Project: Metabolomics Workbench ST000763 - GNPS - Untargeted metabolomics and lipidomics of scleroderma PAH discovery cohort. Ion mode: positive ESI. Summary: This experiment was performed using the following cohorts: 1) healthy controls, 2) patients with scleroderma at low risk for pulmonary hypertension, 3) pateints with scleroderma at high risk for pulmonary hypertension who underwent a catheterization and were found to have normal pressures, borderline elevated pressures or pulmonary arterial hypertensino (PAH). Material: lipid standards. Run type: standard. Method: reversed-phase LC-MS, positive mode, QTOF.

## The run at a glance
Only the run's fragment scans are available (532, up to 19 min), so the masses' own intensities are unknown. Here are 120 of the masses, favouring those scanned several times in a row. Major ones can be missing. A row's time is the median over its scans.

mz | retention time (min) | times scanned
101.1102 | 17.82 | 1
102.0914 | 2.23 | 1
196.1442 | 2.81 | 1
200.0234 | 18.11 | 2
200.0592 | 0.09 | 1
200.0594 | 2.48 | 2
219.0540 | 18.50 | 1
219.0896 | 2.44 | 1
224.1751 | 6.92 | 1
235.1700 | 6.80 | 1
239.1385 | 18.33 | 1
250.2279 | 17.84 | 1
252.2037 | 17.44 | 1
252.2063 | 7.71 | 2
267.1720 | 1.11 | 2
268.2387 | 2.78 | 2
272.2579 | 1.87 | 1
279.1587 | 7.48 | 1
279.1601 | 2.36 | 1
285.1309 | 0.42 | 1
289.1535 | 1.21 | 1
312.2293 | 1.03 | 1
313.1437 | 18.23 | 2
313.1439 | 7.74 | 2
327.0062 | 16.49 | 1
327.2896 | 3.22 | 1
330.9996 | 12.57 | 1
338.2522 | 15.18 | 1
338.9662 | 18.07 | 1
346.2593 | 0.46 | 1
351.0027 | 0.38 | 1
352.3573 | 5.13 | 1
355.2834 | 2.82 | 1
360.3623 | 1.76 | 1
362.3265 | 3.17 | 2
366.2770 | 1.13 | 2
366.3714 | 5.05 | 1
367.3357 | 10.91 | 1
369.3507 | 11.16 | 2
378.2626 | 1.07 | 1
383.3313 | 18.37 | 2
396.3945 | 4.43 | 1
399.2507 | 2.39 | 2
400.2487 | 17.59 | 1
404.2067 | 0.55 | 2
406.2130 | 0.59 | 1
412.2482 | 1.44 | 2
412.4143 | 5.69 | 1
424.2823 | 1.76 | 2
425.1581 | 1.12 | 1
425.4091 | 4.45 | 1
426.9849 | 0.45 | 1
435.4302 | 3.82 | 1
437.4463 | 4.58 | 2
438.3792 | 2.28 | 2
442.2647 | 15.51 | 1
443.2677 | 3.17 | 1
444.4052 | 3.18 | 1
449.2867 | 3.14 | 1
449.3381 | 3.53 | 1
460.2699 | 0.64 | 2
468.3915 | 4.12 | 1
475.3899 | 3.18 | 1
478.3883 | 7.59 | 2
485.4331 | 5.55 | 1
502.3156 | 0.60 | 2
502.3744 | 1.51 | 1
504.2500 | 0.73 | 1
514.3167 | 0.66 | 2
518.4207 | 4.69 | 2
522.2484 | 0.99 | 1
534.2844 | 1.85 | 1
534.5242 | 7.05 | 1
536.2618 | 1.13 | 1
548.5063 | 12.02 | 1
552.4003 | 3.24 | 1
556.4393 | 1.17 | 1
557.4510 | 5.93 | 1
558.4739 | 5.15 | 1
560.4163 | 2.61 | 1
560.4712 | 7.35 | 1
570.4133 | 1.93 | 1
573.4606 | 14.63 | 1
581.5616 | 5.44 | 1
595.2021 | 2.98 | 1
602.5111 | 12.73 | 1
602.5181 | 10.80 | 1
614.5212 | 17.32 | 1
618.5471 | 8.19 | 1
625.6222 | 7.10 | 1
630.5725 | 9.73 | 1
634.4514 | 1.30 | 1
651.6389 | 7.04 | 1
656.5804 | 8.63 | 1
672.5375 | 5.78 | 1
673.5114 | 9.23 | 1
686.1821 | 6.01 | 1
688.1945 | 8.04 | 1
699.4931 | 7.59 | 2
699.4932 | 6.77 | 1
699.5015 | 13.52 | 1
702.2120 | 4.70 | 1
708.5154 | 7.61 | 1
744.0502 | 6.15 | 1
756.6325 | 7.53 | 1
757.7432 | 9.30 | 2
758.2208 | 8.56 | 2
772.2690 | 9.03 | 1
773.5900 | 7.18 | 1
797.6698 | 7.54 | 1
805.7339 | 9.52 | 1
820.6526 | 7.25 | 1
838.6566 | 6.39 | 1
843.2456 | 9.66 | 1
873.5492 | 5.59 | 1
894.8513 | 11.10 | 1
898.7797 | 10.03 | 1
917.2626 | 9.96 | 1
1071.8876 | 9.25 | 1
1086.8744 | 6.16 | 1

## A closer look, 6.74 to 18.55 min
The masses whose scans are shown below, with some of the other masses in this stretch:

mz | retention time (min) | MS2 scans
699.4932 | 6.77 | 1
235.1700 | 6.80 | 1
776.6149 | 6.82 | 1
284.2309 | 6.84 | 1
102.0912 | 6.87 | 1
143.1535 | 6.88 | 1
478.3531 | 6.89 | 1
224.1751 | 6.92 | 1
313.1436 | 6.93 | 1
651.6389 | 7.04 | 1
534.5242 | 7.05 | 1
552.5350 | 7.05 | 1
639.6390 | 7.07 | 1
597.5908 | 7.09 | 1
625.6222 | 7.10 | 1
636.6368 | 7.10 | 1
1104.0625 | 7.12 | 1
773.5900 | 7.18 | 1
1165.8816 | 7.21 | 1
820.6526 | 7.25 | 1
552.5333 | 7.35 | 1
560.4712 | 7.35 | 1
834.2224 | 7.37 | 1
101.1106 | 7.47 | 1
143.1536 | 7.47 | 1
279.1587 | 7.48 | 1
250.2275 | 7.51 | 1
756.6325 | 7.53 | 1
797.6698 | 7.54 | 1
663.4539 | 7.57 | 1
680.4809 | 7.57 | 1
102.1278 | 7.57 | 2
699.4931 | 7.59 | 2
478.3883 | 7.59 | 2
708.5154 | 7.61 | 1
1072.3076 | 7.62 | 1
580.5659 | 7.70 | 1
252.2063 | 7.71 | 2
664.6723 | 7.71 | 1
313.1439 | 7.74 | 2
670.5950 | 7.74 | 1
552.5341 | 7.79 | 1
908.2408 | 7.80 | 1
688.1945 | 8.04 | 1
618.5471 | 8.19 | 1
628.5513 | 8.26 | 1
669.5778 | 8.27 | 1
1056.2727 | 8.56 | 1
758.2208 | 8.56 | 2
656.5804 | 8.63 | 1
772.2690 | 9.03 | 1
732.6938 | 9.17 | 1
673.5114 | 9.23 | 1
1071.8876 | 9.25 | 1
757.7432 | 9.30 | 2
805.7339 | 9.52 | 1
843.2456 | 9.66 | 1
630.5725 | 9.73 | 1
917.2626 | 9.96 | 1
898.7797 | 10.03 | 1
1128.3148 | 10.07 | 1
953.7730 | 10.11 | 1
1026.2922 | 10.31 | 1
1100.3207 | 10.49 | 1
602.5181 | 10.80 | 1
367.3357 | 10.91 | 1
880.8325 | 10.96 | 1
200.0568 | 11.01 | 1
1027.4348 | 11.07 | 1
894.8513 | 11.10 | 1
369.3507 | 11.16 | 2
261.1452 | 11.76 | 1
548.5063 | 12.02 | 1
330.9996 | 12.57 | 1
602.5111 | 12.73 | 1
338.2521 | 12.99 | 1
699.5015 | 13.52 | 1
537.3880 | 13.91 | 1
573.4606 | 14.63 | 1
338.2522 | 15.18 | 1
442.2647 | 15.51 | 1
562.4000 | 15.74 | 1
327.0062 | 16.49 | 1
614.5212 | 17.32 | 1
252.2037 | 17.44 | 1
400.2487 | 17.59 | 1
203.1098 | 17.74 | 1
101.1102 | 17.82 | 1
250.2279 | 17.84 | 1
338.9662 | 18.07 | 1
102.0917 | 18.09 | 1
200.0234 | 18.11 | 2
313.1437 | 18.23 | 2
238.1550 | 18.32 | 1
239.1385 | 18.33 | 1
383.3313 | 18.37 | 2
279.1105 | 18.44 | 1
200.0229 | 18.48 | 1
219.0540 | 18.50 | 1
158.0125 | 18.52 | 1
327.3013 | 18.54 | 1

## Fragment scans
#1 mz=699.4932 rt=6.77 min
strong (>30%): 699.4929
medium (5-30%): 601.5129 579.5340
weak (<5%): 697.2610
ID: Likely formula C37H73O8P ([M+Na]+, ion C37H73NaO8P+). Likely class: Glycerophospholipids. A better scan would help confirm this.
Peak formulas, by exact mass: 579.5340 C35H72NaO4+ | 601.5129 C37H70NaO4+ | 699.4929 C37H73NaO8P+ (precursor)

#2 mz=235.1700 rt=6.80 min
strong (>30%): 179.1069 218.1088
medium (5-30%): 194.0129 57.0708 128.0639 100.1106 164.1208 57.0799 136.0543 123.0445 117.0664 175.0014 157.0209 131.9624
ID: Losses from the precursor: C4H8 to 179.1069. By mass alone: 57.0708 C4H9+. No formula scored well. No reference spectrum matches.

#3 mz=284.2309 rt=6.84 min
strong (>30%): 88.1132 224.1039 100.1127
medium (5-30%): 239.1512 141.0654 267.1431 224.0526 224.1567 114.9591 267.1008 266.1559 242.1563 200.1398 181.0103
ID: By mass alone: 100.1127 C6H14N+, 88.1132 C5H14N+. No formula scored well. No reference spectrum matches.

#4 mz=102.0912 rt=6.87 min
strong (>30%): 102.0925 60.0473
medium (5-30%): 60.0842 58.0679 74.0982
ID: Best ion formula, uncertain: C5H12NO+.

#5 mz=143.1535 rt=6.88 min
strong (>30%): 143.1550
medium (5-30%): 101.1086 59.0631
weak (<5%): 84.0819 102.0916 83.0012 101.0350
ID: Likely formula C8H18N2 ([M+H]+, ion C8H19N2+). Likely class: Organonitrogen compounds.
Peak formulas, by exact mass: 84.0819 C5H10N+ | 101.1086 C5H13N2+ | 143.1550 C8H19N2+ (precursor)
Structure candidates for C8H18N2 [M+H]+, most likely first: N,N'-di(propan-2-yl)ethene-1,2-diamine, CC(C)NC=CNC(C)C 0.06 | N,N'-di(propan-2-yl)ethanimidamide, CC(=NC(C)C)NC(C)C 0.06 | not listed 0.88

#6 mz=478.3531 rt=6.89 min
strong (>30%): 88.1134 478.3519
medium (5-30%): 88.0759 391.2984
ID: Tentative formulas, best first: C28H48NO5+ 0.61. Top candidate: [M+H]+ of C28H47NO5. If C28H48NO5+: assigned product ions: 88.1134 C5H14N+, 88.0759 C4H10NO+. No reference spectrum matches.

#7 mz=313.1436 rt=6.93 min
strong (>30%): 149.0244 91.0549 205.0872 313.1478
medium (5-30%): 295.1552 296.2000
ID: [M+H]+ of C19H20O4; probably Benzyl butyl phthalate, CCCCOC(=O)c1ccccc1C(=O)OCc1ccccc1 or a near isomer. Likely class: Benzene and substituted derivatives.
Peak formulas, by exact mass: 91.0549 C7H7+ | 149.0244 C8H5O3+ | 205.0872 C12H13O3+
Structure candidates for C19H20O4 [M+H]+, most likely first: Benzyl butyl phthalate, CCCCOC(=O)c1ccccc1C(=O)OCc1ccccc1 0.45 | not listed 0.55

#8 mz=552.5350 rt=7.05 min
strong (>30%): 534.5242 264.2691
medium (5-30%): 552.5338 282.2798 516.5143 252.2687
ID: ceramide; Cer 18:1;O2/17:0; C35H69NO3; [M+H]+.
Peak formulas, by exact mass: 252.2687 C17H34N+ | 264.2691 C18H34N+ | 282.2798 C18H36NO+ | 516.5143 C35H66NO+ | 534.5242 C35H68NO2+ | 552.5338 C35H70NO3+ (precursor)

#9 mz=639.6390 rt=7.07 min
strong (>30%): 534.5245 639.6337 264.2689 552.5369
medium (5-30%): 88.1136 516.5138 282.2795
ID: Tentative formulas, best first: C40H83N2O3+ 0.20. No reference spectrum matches.

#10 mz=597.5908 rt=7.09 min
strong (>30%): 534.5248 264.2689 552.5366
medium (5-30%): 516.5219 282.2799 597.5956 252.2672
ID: Likely the lipid Cer 37:1;O2 (C37H73NO3, [M+NH4]+).
Peak formulas, by exact mass: 252.2672 C17H34N+ | 264.2689 C18H34N+ | 282.2799 C18H36NO+ | 534.5248 C35H68NO2+ | 552.5366 C35H70NO3+ | 597.5956 C37H77N2O3+ (precursor)

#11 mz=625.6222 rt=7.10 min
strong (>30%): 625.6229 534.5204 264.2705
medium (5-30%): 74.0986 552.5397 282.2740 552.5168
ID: Reads as inorganic or metal-containing ion. A better scan would help confirm this.

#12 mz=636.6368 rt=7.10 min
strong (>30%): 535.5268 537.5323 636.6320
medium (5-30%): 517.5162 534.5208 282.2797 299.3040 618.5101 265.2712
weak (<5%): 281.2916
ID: Reads as inorganic or metal-containing ion.

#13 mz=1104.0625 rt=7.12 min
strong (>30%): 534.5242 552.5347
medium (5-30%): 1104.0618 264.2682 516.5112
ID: Elutes with scan 8, and the two masses fit one molecule, C35H69NO3, as [M+H]+ there and [2M+H]+ here. So this ion is probably C70H139N2O6+.

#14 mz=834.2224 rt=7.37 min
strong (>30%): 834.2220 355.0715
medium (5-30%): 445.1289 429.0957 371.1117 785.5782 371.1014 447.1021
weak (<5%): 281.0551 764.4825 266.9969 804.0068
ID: Reads as siloxane background ion. A better scan would help confirm this.

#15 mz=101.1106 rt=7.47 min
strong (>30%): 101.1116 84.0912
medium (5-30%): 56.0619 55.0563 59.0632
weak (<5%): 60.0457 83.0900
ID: Losses from the precursor: C3H6 to 59.0632. No formula scored well. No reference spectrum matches.

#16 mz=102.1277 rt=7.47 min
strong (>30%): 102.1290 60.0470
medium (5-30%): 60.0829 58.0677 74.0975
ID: Likely formula C6H15N ([M+H]+, ion C6H16N+).

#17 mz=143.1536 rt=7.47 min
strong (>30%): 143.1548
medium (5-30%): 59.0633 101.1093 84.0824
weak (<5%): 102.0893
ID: Best ion formula, uncertain: C8H19N2+. The call may need more than this one scan.

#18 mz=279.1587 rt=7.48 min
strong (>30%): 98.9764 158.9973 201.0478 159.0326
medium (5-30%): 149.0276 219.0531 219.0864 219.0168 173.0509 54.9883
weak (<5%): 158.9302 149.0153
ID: Reads as calcium adduct ion (CaC10H27N2O4+).

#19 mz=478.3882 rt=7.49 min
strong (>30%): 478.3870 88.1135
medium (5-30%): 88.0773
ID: The ion is C29H52NO4+. A better scan would help confirm this.

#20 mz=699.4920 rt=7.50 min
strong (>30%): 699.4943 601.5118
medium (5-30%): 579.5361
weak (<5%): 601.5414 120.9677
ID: The ion is C37H73NaO8P+. A better scan would help confirm this.

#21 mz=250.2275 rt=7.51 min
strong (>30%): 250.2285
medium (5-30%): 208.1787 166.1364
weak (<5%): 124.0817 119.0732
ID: Best ion formula, uncertain: C15H28N3+. A better scan would help confirm this.

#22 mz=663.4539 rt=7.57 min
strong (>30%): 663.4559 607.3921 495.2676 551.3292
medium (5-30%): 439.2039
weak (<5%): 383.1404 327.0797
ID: [M+H]+, C42H63O4P, c1(OP(=O)(Oc2ccc(C(C)(C)C)cc2C(C)(C)C)Oc2ccc(C(C)(C)C)cc2C(C)(C)C)ccc(C(C)(C)C)cc1C(C)(C)C, Tris(2,4-di-tert-butylphenyl)phosphate [level 2].
Peak formulas, by exact mass: 383.1404 C22H24O4P+ | 439.2039 C26H32O4P+ | 495.2676 C30H40O4P+ | 551.3292 C34H48O4P+ | 607.3921 C38H56O4P+ | 663.4559 C42H64O4P+ (precursor)

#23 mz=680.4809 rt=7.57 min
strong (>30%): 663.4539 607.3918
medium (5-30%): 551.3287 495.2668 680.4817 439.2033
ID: Appears at about the same time as scan 22, and the two masses fit one molecule, C42H63O4P, as [M+H]+ there and [M+NH4]+ here. [M+NH4]+ of C42H63O4P, probably Tris(2,4-di-tert-butylphenyl)phosphate, CC(C)(C)c1ccc(OP(=O)(Oc2ccc(C(C)(C)C)cc2C(C)(C)C)Oc2ccc(C(C)(C)C)cc2C(C)(C)C)c(C(C)(C)C)c1. Likely class: Organic phosphoric acids and derivatives.
Peak formulas, by exact mass: 439.2033 C26H32O4P+ | 495.2668 C30H40O4P+ | 551.3287 C34H48O4P+ | 607.3918 C38H56O4P+ | 663.4539 C42H64O4P+ | 680.4817 C42H67NO4P+ (precursor)
Structure candidates for C42H63O4P [M+NH4]+, most likely first: Tris(2,4-di-tert-butylphenyl)phosphate, CC(C)(C)c1ccc(OP(=O)(Oc2ccc(C(C)(C)C)cc2C(C)(C)C)Oc2ccc(C(C)(C)C)cc2C(C)(C)C)c(C(C)(C)C)c1 0.73 | tris(3,5-ditert-butylphenyl) phosphate, CC(C)(C)c1cc(OP(=O)(Oc2cc(C(C)(C)C)cc(C(C)(C)C)c2)Oc2cc(C(C)(C)C)cc(C(C)(C)C)c2)cc(C(C)(C)C)c1 0.04 | not listed 0.23

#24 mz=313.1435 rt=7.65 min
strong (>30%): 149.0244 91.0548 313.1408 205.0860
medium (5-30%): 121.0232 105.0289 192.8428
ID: [M+H]+ of C19H20O4; probably Benzyl butyl phthalate, CCCCOC(=O)c1ccccc1C(=O)OCc1ccccc1 or a near isomer. Likely class: Benzene and substituted derivatives.
Peak formulas, by exact mass: 91.0548 C7H7+ | 149.0244 C8H5O3+ | 205.0860 C12H13O3+ | 313.1408 C19H21O4+ (precursor)
Structure candidates for C19H20O4 [M+H]+, most likely first: Benzyl butyl phthalate, CCCCOC(=O)c1ccccc1C(=O)OCc1ccccc1 0.44 | not listed 0.56

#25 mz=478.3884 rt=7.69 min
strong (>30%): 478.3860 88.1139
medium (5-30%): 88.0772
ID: The ion is C29H52NO4+. A better scan would help confirm this.

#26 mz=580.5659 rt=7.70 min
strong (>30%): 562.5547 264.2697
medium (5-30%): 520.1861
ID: Likely the lipid Cer 37:1;O2 (C37H73NO3, [M+H]+).
Peak formulas, by exact mass: 264.2697 C18H34N+ | 562.5547 C37H72NO2+

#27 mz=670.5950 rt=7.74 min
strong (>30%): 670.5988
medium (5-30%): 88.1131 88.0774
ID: Best ion formula, uncertain: C40H80NO6+.
Peak formulas, by exact mass: 88.1131 C5H14N+ | 670.5988 C40H80NO6+ (precursor)

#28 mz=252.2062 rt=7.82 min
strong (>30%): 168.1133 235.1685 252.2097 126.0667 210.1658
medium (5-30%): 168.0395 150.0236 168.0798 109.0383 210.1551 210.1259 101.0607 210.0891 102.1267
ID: By mass alone: 102.1267 C6H16N+. Tentative formulas, best first: C14H26N3O+ 0.11. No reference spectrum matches.

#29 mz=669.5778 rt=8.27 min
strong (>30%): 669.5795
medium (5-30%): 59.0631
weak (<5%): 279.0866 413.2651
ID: Best ion formula, uncertain: C39H77N2O6+. This ion alone may not settle the call.

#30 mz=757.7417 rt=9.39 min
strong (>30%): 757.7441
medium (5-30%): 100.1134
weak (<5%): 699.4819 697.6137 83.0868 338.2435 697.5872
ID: By mass alone: 100.1134 C6H14N+, 83.0868 C6H11+. No formula scored well. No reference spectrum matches.

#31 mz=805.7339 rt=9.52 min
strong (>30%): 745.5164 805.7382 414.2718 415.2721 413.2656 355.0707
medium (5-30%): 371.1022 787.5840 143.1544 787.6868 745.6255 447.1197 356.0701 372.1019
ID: Best ion formula, uncertain: C51H97O6+. This ion alone may not settle the call.

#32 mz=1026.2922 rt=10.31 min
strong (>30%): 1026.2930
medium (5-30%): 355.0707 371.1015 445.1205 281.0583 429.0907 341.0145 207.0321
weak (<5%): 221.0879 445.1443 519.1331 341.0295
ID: Reads as siloxane background ion.

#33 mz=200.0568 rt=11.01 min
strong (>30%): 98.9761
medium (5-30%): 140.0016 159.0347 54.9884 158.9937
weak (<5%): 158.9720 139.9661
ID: Reads as calcium adduct ion (CaC5H15NO3Na+).

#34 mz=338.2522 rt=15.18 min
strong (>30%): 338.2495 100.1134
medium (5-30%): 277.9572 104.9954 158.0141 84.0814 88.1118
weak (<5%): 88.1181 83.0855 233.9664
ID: By mass alone: 100.1134 C6H14N+, 88.1118 C5H14N+, 84.0814 C5H10N+, 83.0855 C6H11+. No formula scored well. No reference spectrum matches.

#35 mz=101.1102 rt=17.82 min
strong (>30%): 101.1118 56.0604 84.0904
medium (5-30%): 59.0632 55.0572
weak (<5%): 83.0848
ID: Losses from the precursor: C3H6 to 59.0632. No formula scored well. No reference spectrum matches.

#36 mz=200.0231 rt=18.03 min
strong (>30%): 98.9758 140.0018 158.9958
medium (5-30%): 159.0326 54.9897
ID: Reads as calcium adduct ion (CaC6H10NO4+).

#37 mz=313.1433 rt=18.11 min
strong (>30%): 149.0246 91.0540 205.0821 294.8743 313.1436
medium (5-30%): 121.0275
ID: [M+H]+ of C19H20O4; probably Benzyl butyl phthalate, CCCCOC(=O)c1ccccc1C(=O)OCc1ccccc1 or a near isomer. Likely class: Benzene and substituted derivatives.
Peak formulas, by exact mass: 91.0540 C7H7+ | 121.0275 C7H5O2+ | 149.0246 C8H5O3+ | 313.1436 C19H21O4+ (precursor)
Structure candidates for C19H20O4 [M+H]+, most likely first: Benzyl butyl phthalate, CCCCOC(=O)c1ccccc1C(=O)OCc1ccccc1 0.44 | not listed 0.56

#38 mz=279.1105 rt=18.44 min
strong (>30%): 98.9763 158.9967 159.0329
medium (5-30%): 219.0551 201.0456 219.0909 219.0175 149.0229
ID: Reads as metal adduct ion.

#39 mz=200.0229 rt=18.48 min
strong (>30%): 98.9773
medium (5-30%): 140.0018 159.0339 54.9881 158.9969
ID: Reads as calcium adduct ion (CaC6H10NO4+).

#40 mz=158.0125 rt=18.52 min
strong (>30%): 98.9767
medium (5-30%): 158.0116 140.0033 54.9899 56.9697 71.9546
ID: Reads as inorganic or metal-containing ion.

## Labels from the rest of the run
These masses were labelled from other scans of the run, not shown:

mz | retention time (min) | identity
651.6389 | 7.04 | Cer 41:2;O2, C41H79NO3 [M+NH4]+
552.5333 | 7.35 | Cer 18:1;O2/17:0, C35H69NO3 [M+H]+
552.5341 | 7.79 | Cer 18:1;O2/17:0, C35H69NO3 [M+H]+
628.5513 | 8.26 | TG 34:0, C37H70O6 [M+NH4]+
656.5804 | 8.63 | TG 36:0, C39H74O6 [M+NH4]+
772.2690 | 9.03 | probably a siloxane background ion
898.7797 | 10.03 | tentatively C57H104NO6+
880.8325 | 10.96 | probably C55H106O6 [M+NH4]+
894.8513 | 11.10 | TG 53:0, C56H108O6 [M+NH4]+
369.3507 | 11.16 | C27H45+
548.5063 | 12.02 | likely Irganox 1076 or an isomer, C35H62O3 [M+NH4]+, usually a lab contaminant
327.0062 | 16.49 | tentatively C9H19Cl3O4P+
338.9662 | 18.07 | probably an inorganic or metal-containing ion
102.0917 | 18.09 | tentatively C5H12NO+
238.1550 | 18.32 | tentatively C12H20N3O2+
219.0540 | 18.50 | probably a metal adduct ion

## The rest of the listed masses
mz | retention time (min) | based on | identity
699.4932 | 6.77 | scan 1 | probably C37H73O8P [M+Na]+
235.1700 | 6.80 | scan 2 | unknown
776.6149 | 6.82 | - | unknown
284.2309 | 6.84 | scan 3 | unknown
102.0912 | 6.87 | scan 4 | tentatively C5H12NO+
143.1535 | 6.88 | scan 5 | probably C8H18N2 [M+H]+
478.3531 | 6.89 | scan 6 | unknown
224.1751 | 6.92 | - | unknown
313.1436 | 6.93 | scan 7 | likely Benzyl butyl phthalate or an isomer, C19H20O4 [M+H]+, usually a lab contaminant
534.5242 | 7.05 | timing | probably [M+H-H2O]+ of the molecule that gives 552.5350 (Cer 18:1;O2/17:0)
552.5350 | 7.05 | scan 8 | Cer 18:1;O2/17:0, C35H69NO3 [M+H]+
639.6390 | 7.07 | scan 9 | unknown
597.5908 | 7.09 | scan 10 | likely Cer 37:1;O2, C37H73NO3 [M+NH4]+
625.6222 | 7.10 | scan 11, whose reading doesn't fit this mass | unknown
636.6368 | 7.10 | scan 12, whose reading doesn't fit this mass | unknown
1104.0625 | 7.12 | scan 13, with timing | probably [2M+H]+ of the molecule that gives 552.5350 (Cer 18:1;O2/17:0)
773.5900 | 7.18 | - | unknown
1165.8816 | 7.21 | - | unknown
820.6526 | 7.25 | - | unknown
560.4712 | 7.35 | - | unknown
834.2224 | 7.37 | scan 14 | probably a siloxane background ion
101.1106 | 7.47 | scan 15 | unknown
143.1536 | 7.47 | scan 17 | tentatively C8H19N2+
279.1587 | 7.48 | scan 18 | probably a calcium adduct ion
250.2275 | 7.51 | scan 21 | tentatively C15H28N3+
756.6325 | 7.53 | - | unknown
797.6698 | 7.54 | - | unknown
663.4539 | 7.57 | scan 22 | putatively Tris(2,4-di-tert-butylphenyl)phosphate, C42H63O4P [M+H]+, usually a lab contaminant
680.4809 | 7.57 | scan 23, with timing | probably [M+NH4]+ of the molecule that gives 663.4539 (putatively Tris(2,4-di-tert-butylphenyl)phosphate), usually a lab contaminant
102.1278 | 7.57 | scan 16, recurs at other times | probably C6H15N [M+H]+ (perhaps background, or a peak's tail)
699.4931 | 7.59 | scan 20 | probably C37H73NaO8P+
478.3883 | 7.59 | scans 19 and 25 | probably C29H52NO4+
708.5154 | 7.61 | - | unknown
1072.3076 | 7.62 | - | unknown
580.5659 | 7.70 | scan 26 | likely Cer 37:1;O2, C37H73NO3 [M+H]+
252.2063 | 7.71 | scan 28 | unknown
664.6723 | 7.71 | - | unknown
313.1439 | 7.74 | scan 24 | likely Benzyl butyl phthalate or an isomer, C19H20O4 [M+H]+, usually a lab contaminant
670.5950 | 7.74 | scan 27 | tentatively C40H80NO6+
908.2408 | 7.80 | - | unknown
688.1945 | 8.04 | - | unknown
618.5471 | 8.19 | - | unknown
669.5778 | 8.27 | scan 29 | tentatively C39H77N2O6+
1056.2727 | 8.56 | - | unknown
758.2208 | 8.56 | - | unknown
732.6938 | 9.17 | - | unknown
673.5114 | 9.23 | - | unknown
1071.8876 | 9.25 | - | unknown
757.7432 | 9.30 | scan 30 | unknown
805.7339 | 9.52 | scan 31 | tentatively C51H97O6+
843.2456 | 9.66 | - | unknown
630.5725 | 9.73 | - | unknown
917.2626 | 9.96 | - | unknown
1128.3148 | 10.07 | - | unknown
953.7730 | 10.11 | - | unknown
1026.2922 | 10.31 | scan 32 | probably a siloxane background ion
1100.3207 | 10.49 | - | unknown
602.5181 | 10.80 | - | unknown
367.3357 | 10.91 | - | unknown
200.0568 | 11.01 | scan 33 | probably a calcium adduct ion
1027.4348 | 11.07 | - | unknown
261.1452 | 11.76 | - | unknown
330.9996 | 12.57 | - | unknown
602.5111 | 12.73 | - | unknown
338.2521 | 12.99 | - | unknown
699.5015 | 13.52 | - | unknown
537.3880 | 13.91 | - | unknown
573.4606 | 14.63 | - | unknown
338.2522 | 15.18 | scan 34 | unknown
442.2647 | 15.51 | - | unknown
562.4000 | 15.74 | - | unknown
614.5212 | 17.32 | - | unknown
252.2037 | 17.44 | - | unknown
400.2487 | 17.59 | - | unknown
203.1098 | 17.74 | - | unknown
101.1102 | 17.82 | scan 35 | unknown
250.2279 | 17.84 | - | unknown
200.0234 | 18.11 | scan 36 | probably a calcium adduct ion
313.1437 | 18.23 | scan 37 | likely Benzyl butyl phthalate or an isomer, C19H20O4 [M+H]+, usually a lab contaminant
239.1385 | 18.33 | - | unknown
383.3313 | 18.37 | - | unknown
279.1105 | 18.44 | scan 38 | probably a metal adduct ion
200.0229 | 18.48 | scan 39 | probably a calcium adduct ion
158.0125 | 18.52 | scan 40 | probably an inorganic or metal-containing ion
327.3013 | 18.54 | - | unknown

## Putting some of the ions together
- At 7.05 min, 3 masses probably come from one molecule, Cer 18:1;O2/17:0 (C35H69NO3): 552.5350 [M+H]+, 534.5242 [M+H-H2O]+ and 1104.0625 [2M+H]+.
- At 7.57 min, 2 masses probably come from one molecule, putatively Tris(2,4-di-tert-butylphenyl)phosphate (C42H63O4P), usually a lab contaminant: 663.4539 [M+H]+ and 680.4809 [M+NH4]+.